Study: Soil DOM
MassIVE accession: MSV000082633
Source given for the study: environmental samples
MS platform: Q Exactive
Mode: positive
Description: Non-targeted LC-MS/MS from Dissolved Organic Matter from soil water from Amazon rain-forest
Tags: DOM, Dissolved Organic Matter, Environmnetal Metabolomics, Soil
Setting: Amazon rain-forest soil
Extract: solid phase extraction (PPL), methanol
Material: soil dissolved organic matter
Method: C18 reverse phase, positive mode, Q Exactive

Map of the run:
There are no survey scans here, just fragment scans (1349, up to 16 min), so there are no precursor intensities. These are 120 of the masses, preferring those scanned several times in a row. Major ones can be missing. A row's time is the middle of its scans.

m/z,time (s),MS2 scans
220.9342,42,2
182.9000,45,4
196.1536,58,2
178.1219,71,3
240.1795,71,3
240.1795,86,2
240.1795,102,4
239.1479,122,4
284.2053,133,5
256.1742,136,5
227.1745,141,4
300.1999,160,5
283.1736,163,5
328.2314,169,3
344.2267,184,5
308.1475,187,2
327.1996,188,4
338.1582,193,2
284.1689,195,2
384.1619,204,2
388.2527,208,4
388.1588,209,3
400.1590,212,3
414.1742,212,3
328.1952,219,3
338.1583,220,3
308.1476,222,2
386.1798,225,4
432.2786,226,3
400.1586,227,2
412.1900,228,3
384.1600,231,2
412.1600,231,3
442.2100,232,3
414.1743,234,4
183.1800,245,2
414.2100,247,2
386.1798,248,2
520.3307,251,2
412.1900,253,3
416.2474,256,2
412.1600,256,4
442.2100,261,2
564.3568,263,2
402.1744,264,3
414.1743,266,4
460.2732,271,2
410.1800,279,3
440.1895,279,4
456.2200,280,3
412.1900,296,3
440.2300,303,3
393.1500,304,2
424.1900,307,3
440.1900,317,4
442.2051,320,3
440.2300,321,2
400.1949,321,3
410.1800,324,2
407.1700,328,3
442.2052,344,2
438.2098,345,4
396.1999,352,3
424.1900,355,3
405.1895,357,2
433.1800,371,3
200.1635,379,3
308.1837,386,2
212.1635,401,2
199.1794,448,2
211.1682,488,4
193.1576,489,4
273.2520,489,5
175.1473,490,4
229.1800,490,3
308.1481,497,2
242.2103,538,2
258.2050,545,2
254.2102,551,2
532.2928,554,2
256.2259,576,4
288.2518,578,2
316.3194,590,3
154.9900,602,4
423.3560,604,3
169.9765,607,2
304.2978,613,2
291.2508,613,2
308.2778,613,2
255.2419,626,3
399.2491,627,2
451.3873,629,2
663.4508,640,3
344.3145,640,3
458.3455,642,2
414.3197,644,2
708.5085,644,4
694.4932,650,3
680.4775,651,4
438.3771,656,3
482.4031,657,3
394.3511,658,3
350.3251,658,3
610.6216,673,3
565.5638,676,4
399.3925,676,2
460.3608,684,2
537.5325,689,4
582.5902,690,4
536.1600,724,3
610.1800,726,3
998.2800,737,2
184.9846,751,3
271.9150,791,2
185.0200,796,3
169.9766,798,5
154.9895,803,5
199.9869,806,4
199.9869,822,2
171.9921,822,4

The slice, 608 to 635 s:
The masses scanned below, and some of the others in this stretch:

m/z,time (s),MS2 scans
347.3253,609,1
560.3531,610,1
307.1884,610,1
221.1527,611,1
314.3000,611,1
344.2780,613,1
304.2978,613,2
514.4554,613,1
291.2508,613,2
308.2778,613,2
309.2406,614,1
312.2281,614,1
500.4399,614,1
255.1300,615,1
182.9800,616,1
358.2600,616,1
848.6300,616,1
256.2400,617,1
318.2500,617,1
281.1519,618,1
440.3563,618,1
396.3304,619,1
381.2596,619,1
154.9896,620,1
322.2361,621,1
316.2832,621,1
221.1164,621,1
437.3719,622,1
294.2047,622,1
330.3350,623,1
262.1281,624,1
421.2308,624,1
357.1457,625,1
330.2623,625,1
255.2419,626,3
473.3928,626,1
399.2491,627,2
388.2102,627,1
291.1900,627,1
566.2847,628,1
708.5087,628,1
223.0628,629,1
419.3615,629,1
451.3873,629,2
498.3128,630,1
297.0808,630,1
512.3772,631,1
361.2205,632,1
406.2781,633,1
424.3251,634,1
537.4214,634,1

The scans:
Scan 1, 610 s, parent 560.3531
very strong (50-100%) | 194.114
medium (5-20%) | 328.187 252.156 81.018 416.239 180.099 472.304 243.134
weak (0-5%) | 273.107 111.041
Tentative formulas, best first: C30H51NNaO7+, score 0.42. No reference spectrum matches.

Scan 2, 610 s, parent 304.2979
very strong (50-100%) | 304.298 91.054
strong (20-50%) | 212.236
Benzododecinium, CCCCCCCCCCCC[N+](C)(C)Cc1ccccc1 or a close isomer (C21H38N, [M]+). Likely class: Benzene and substituted derivatives.
Peaks:
- m/z 304.298 precursor
- m/z 212.236 C14H30N+ (loss of C7H8)
- m/z 91.054 C7H7+

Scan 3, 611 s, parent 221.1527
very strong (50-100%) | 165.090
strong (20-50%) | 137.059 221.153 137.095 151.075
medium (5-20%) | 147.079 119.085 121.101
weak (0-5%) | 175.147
Composition C14H21O2+; not identified further.
Peaks:
- m/z 221.153 precursor
- m/z 165.090 C10H13O2+ (loss of C4H8)
- m/z 151.075 C9H11O2+ (loss of C5H10)
- m/z 147.079 C10H11O+ (loss of C4H10O)
- m/z 137.095 C9H13O+ (loss of C5H8O)
- m/z 137.059 C8H9O2+ (loss of C6H12)
- m/z 121.101 C9H13+
- m/z 119.085 C9H11+

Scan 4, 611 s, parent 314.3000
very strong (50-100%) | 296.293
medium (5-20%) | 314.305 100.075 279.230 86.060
Small ions: 100.075 C5H10NO+, 86.060 C4H8NO+. Formula: undetermined. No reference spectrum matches.

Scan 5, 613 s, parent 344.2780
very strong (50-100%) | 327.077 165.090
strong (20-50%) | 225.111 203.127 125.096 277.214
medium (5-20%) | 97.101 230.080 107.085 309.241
C19H38NO4+; most likely C19H34O4 as [M+NH4]+. No structure assigned.
Peaks:
- m/z 309.241 C19H33O3+ (loss of H2O + NH3)
- m/z 277.214 C18H29O2+
- m/z 203.127 C10H19O4+
- m/z 165.090 C10H13O2+
- m/z 125.096 C8H13O+
- m/z 107.085 C8H11+
- m/z 97.101 C7H13+

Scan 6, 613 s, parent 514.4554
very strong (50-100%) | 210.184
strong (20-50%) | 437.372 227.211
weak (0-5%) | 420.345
Tentative formulas, best first: C29H60N3O4+, score 0.23. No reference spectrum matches.

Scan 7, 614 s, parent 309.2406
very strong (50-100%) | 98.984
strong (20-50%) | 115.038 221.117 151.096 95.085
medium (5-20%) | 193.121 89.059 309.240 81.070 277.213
Ion formula probably C19H33O3+. Another ion of the same compound would help confirm this. Much of the strong signal is not assigned to this ion.

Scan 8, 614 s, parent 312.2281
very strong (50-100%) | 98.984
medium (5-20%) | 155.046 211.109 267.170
C14H35NO4P+; most likely C14H31O4P as [M+NH4]+. No structure assigned.
Peaks:
- m/z 267.170 C12H28O4P+ (loss of C2H7N)
- m/z 211.109 C8H20O4P+
- m/z 155.046 C4H12O4P+
- m/z 98.984 H4O4P+
Ranked candidates for C14H31O4P [M+NH4]+:
- dibutyl hexyl phosphate, CCCCCCOP(=O)(OCCCC)OCCCC, p=0.11
- butyl ethyl octyl phosphate, CCCCCCCCOP(=O)(OCC)OCCCC, p=0.04
- other, p=0.85

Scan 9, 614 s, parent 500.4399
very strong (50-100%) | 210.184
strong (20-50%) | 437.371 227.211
Tentative formulas, best first: C28H58N3O4+, score 0.24. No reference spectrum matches.

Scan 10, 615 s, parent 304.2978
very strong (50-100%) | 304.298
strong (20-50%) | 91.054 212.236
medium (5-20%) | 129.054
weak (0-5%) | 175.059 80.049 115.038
Benzododecinium, CCCCCCCCCCCC[N+](C)(C)Cc1ccccc1 or a close isomer (C21H38N, [M]+).
Peaks:
- m/z 304.298 precursor
- m/z 212.236 C14H30N+ (loss of C7H8)
- m/z 91.054 C7H7+

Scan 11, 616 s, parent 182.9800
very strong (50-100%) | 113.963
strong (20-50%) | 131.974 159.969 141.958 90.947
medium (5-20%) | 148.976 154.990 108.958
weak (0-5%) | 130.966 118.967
Reads as inorganic or metal-containing ion.

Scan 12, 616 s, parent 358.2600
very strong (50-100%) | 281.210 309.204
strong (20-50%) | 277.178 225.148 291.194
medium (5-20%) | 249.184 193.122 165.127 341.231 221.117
Small ions: 165.127 C11H17O+. Formula: undetermined. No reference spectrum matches.

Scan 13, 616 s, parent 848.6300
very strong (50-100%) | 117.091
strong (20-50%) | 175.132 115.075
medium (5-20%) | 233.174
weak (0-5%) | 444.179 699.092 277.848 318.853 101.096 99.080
[M+NH4]+ of C42H86O15, probably CC(O)COC(C)COC(C)COC(C)COC(C)COC(C)COC(C)COC(C)COC(C)COC(C)COC(C)COC(C)COC(C)COC(C)CO.
Peaks:
- m/z 233.174 C12H25O4+
- m/z 175.132 C9H19O3+
- m/z 117.091 C6H13O2+
- m/z 115.075 C6H11O2+
- m/z 101.096 C6H13O+
Ranked candidates for C42H86O15 [M+NH4]+:
- CC(O)COC(C)COC(C)COC(C)COC(C)COC(C)COC(C)COC(C)COC(C)COC(C)COC(C)COC(C)COC(C)COC(C)CO, p=0.77
- other, p=0.23

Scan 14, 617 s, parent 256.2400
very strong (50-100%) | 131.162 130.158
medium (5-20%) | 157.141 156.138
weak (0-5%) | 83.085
Formula: undetermined. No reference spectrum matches.

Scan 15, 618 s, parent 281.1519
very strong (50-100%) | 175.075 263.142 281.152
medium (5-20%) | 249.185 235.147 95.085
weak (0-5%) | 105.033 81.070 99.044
C19H21O2+; most likely C19H20O2 as [M+H]+. No structure assigned.
Peaks:
- m/z 281.152 precursor
- m/z 263.142 C19H19O+ (loss of H2O)
- m/z 235.147 C18H19+ (loss of CH2O2)
- m/z 175.075 C11H11O2+
- m/z 95.085 C7H11+

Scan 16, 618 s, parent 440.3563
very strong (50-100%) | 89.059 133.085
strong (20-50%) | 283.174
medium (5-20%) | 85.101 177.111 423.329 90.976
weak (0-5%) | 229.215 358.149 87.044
C22H50NO7+; most likely C22H46O7 as [M+NH4]+. No structure assigned. Likely class: Organooxygen compounds.
Peaks:
- m/z 423.329 C22H47O7+ (loss of NH3)
- m/z 283.174 C12H27O7+
- m/z 229.215 C14H29O2+
- m/z 177.111 C8H17O4+
- m/z 133.085 C6H13O3+
- m/z 89.059 C4H9O2+
- m/z 85.101 C6H13+
Ranked candidates for C22H46O7 [M+NH4]+:
- CCCCCCCCCCOCCOCCOCCOCCOCCOCCO, p=0.45
- CC(C)CCCCCCCOCCOCCOCCOCCOCCOCCO, p=0.06
- other, p=0.49

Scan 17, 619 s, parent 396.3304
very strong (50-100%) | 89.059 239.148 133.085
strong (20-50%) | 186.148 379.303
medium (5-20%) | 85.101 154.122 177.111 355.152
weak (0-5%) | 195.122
Composition C20H46NO6+; not identified further. Likely class: Organooxygen compounds.
Peaks:
- m/z 379.303 C20H43O6+ (loss of NH3)
- m/z 239.148 C10H23O6+
- m/z 186.148 C10H20NO2+
- m/z 177.111 C8H17O4+
- m/z 154.122 C9H16NO+
- m/z 133.085 C6H13O3+
- m/z 89.059 C4H9O2+
- m/z 85.101 C6H13+

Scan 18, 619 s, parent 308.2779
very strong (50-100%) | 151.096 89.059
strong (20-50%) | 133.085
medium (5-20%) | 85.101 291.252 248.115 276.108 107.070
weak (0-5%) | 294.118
Tentatively 2-[2-(2-decoxyethoxy)ethoxy]ethanol, CCCCCCCCCCOCCOCCOCCO or a related isomer (C16H34O4, [M+NH4]+).
Peaks:
- m/z 291.252 C16H35O4+ (loss of NH3)
- m/z 151.096 C6H15O4+
- m/z 107.070 C4H11O3+
- m/z 85.101 C6H13+

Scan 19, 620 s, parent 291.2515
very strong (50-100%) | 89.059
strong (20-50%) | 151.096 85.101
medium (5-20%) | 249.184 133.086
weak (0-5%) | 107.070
Appears at about the same time as scan 18, and together they fit one molecule, C16H34O4, as [M+NH4]+ there and [M+H]+ here. That would make the ion C16H35O4+.
Peaks:
- m/z 151.096 C6H15O4+
- m/z 85.101 C6H13+

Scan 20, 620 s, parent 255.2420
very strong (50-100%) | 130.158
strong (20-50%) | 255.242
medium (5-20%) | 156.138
C15H31N2O+; most likely C15H30N2O as [M+H]+. No structure assigned. Likely class: Organic carbonic acids and derivatives.
Peaks:
- m/z 255.242 precursor
- m/z 156.138 C9H18NO+ (loss of C6H13N)
- m/z 130.158 C8H20N+
Ranked candidates for C15H30N2O [M+H]+:
- 1,1-dibutyl-3-cyclohexylurea, CCCCN(CCCC)C(=O)NC1CCCCC1, p=0.25
- 3-cyclohexyl-1,1-bis(2-methylpropyl)urea, CC(C)CN(CC(C)C)C(=O)NC1CCCCC1, p=0.17
- other, p=0.58

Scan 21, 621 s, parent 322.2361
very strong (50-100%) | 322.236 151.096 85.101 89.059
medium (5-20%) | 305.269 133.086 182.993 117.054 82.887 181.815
Ion formula probably C19H32NO3+.
Peaks:
- m/z 322.236 precursor
- m/z 117.054 C5H9O3+
- m/z 85.101 C6H13+

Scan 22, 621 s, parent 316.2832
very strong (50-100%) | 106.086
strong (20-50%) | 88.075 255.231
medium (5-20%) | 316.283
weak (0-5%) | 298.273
[M+H]+ of C18H37NO3; probably N,N-bis(2-hydroxyethyl)tetradecanamide, CCCCCCCCCCCCCC(=O)N(CCO)CCO or a near isomer.
Peaks:
- m/z 316.283 precursor
- m/z 255.231 C16H31O2+ (loss of C2H7NO)
- m/z 106.086 C4H12NO2+
- m/z 88.075 C4H10NO+

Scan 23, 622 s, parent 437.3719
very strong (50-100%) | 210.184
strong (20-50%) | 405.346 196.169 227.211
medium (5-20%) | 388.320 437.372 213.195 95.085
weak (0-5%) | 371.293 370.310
Composition C26H49N2O3+; not identified further.
Peaks:
- m/z 437.372 precursor
- m/z 405.346 C25H45N2O2+ (loss of CH4O)
- m/z 388.320 C25H42NO2+
- m/z 370.310 C25H40NO+
- m/z 227.211 C13H27N2O+
- m/z 213.195 C12H25N2O+
- m/z 210.184 C13H24NO+
- m/z 196.169 C12H22NO+
- m/z 95.085 C7H11+

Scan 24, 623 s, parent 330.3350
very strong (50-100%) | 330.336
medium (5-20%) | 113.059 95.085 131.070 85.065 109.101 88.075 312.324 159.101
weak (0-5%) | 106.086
Composition C20H44NO2+; not identified further.
Peaks:
- m/z 330.336 precursor
- m/z 312.324 C20H42NO+ (loss of H2O)
- m/z 109.101 C8H13+
- m/z 95.085 C7H11+
- m/z 85.065 C5H9O+

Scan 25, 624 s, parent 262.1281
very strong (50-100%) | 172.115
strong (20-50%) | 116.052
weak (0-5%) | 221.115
C12H24NOS2+; most likely C12H23NOS2 as [M+H]+. No structure assigned.
Peaks:
- m/z 172.115 C9H18NS+ (loss of C3H6OS)
- m/z 116.052 C5H10NS+

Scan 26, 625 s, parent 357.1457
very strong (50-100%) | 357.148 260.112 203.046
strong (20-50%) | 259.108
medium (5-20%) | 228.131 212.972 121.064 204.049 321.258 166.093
Small ions: 121.064 C8H9O+. Formula: undetermined. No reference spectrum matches.

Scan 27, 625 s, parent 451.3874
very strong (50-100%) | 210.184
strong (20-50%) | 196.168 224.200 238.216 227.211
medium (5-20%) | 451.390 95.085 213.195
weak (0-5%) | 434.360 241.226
Composition C27H51N2O3+; not identified further.
Peaks:
- m/z 451.390 precursor
- m/z 238.216 C15H28NO+
- m/z 227.211 C13H27N2O+
- m/z 224.200 C14H26NO+
- m/z 213.195 C12H25N2O+
- m/z 210.184 C13H24NO+
- m/z 196.168 C12H22NO+
- m/z 95.085 C7H11+

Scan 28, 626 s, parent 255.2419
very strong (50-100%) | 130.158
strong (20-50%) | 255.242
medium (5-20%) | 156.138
C15H31N2O+; most likely C15H30N2O as [M+H]+. No structure assigned.
Peaks:
- m/z 255.242 precursor
- m/z 156.138 C9H18NO+ (loss of C6H13N)
- m/z 130.158 C8H20N+
Ranked candidates for C15H30N2O [M+H]+:
- 1,1-dibutyl-3-cyclohexylurea, CCCCN(CCCC)C(=O)NC1CCCCC1, p=0.25
- 3-cyclohexyl-1,1-bis(2-methylpropyl)urea, CC(C)CN(CC(C)C)C(=O)NC1CCCCC1, p=0.17
- other, p=0.58

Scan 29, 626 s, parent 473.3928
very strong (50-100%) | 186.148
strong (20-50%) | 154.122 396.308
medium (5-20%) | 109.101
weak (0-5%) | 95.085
Ion formula probably C26H53N2O5+.
Peaks:
- m/z 396.308 C23H42NO4+
- m/z 186.148 C10H20NO2+
- m/z 154.122 C9H16NO+
- m/z 109.101 C8H13+

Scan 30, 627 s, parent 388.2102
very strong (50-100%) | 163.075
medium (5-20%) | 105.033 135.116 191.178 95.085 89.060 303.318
Ion formula probably C22H30NO5+.
Peaks:
- m/z 191.178 C14H23+
- m/z 163.075 C10H11O2+
- m/z 135.116 C10H15+
- m/z 105.033 C7H5O+
- m/z 95.085 C7H11+

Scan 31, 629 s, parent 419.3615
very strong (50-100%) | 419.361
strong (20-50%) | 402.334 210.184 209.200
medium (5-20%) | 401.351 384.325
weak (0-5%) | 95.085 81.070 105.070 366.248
Composition C26H47N2O2+; not identified further.
Peaks:
- m/z 419.361 precursor
- m/z 402.334 C26H44NO2+ (loss of NH3)
- m/z 401.351 C26H45N2O+ (loss of H2O)
- m/z 384.325 C26H42NO+ (loss of H2O + NH3)
- m/z 210.184 C13H24NO+
- m/z 209.200 C13H25N2+
- m/z 105.070 C8H9+
- m/z 95.085 C7H11+
- m/z 81.070 C6H9+

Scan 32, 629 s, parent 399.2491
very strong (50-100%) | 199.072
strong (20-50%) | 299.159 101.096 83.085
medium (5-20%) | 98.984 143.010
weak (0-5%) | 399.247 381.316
C18H39O7P, seen as [M+H]+. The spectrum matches Tri(butoxyethyl)phosphate, CCCCOCCOP(=O)(OCCOCCCC)OCCOCCCC (MSI level 2).
Peaks:
- m/z 399.247 precursor
- m/z 199.072 C6H16O5P+
- m/z 143.010 C2H8O5P+
- m/z 101.096 C6H13O+ (piece *CCOCCCC)
- m/z 98.984 H4O4P+
- m/z 83.085 C6H11+

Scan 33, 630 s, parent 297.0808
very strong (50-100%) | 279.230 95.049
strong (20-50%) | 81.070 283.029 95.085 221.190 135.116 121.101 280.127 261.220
Small ions: 121.101 C9H13+, 95.085 C7H11+, 95.049 C6H7O+, 81.070 C6H9+. Formula: undetermined. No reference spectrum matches.

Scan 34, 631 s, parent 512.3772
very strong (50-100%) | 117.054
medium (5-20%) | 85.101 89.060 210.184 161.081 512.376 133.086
[M+NH4]+ of C25H50O9; probably CCCCCCCCCCOCCOCCOCCOCCOCCOCCOCC(=O)OC or a near isomer. Likely class: Carboxylic acids and derivatives.
Peaks:
- m/z 512.376 precursor
- m/z 210.184 C13H24NO+
- m/z 133.086 C6H13O3+
- m/z 117.054 C5H9O3+
- m/z 89.060 C4H9O2+
- m/z 85.101 C6H13+

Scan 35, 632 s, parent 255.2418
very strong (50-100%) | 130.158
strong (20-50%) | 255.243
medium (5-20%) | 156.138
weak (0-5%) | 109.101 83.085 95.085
C15H31N2O+; most likely C15H30N2O as [M+H]+. No structure assigned.
Peaks:
- m/z 255.243 precursor
- m/z 156.138 C9H18NO+ (loss of C6H13N)
- m/z 130.158 C8H20N+
Ranked candidates for C15H30N2O [M+H]+:
- 1,1-dibutyl-3-cyclohexylurea, CCCCN(CCCC)C(=O)NC1CCCCC1, p=0.25
- 3-cyclohexyl-1,1-bis(2-methylpropyl)urea, CC(C)CN(CC(C)C)C(=O)NC1CCCCC1, p=0.17
- other, p=0.58

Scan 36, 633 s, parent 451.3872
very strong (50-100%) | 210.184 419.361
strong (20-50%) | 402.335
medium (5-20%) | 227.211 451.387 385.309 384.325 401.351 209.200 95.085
Composition C27H51N2O3+; not identified further.
Peaks:
- m/z 451.387 precursor
- m/z 419.361 C26H47N2O2+ (loss of CH4O)
- m/z 402.335 C26H44NO2+
- m/z 401.351 C26H45N2O+
- m/z 384.325 C26H42NO+
- m/z 227.211 C13H27N2O+
- m/z 210.184 C13H24NO+
- m/z 209.200 C13H25N2+
- m/z 95.085 C7H11+

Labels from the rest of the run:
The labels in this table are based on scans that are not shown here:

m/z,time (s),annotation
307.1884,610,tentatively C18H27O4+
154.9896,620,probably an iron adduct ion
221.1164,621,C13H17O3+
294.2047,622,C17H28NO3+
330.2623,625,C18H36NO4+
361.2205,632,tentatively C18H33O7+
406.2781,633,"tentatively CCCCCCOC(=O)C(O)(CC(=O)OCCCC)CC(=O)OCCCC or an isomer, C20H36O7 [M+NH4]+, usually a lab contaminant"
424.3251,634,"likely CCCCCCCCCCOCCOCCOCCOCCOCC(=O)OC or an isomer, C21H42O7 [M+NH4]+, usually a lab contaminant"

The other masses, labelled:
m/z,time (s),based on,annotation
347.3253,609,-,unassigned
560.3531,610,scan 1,unassigned
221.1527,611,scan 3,C14H21O2+
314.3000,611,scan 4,unassigned
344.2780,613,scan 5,probably C19H34O4 [M+NH4]+
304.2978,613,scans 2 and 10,"Benzododecinium or an isomer, C21H38N [M]+, usually a lab contaminant"
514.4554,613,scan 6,unassigned
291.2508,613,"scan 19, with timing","probably [M+H]+ of the molecule that gives 308.2778 (tentatively 2-[2-(2-decoxyethoxy)ethoxy]ethanol or an isomer), usually a lab contaminant"
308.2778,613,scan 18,"tentatively 2-[2-(2-decoxyethoxy)ethoxy]ethanol or an isomer, C16H34O4 [M+NH4]+, usually a lab contaminant"
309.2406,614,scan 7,tentatively C19H33O3+ (the spectrum may be mixed)
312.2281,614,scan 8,probably C14H31O4P [M+NH4]+
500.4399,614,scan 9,unassigned
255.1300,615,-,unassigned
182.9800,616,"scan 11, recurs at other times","probably an inorganic or metal-containing ion (perhaps background, or a peak's tail)"
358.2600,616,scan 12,unassigned
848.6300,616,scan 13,"likely CC(O)COC(C)COC(C)COC(C)COC(C)COC(C)COC(C)COC(C)COC(C)COC(C)COC(C)COC(C)COC(C)COC(C)CO, C42H86O15 [M+NH4]+, usually a lab contaminant"
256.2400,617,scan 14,unassigned
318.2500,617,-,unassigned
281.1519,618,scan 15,probably C19H20O2 [M+H]+
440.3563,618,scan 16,probably C22H46O7 [M+NH4]+
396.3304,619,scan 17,C20H46NO6+
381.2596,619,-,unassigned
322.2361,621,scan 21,tentatively C19H32NO3+
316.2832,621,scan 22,"likely N,N-bis(2-hydroxyethyl)tetradecanamide or an isomer, C18H37NO3 [M+H]+, usually a lab contaminant"
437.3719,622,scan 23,C26H49N2O3+
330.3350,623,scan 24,C20H44NO2+
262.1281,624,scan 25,probably C12H23NOS2 [M+H]+
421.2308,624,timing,"probably [M+Na]+ of the molecule that gives 399.2491 (putatively Tri(butoxyethyl)phosphate), usually a lab contaminant"
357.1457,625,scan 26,unassigned
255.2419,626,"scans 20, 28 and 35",probably C15H30N2O [M+H]+
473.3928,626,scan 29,tentatively C26H53N2O5+
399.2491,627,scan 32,"putatively Tri(butoxyethyl)phosphate, C18H39O7P [M+H]+, usually a lab contaminant"
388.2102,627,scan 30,tentatively C22H30NO5+
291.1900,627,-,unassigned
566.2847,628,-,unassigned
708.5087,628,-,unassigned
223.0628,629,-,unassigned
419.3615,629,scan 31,C26H47N2O2+
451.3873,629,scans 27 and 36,C27H51N2O3+
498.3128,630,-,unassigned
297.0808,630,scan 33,unassigned
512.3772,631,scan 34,"likely CCCCCCCCCCOCCOCCOCCOCCOCCOCCOCC(=O)OC or an isomer, C25H50O9 [M+NH4]+, usually a lab contaminant"
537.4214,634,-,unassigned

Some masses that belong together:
- At 613 s, 2 masses probably come from one molecule, tentatively 2-[2-(2-decoxyethoxy)ethoxy]ethanol or an isomer (C16H34O4), usually a lab contaminant: 308.2778 [M+NH4]+ and 291.2508 [M+H]+.
- At 627 s, 2 masses probably come from one molecule, putatively Tri(butoxyethyl)phosphate (C18H39O7P), usually a lab contaminant: 399.2491 [M+H]+ and 421.2308 [M+Na]+.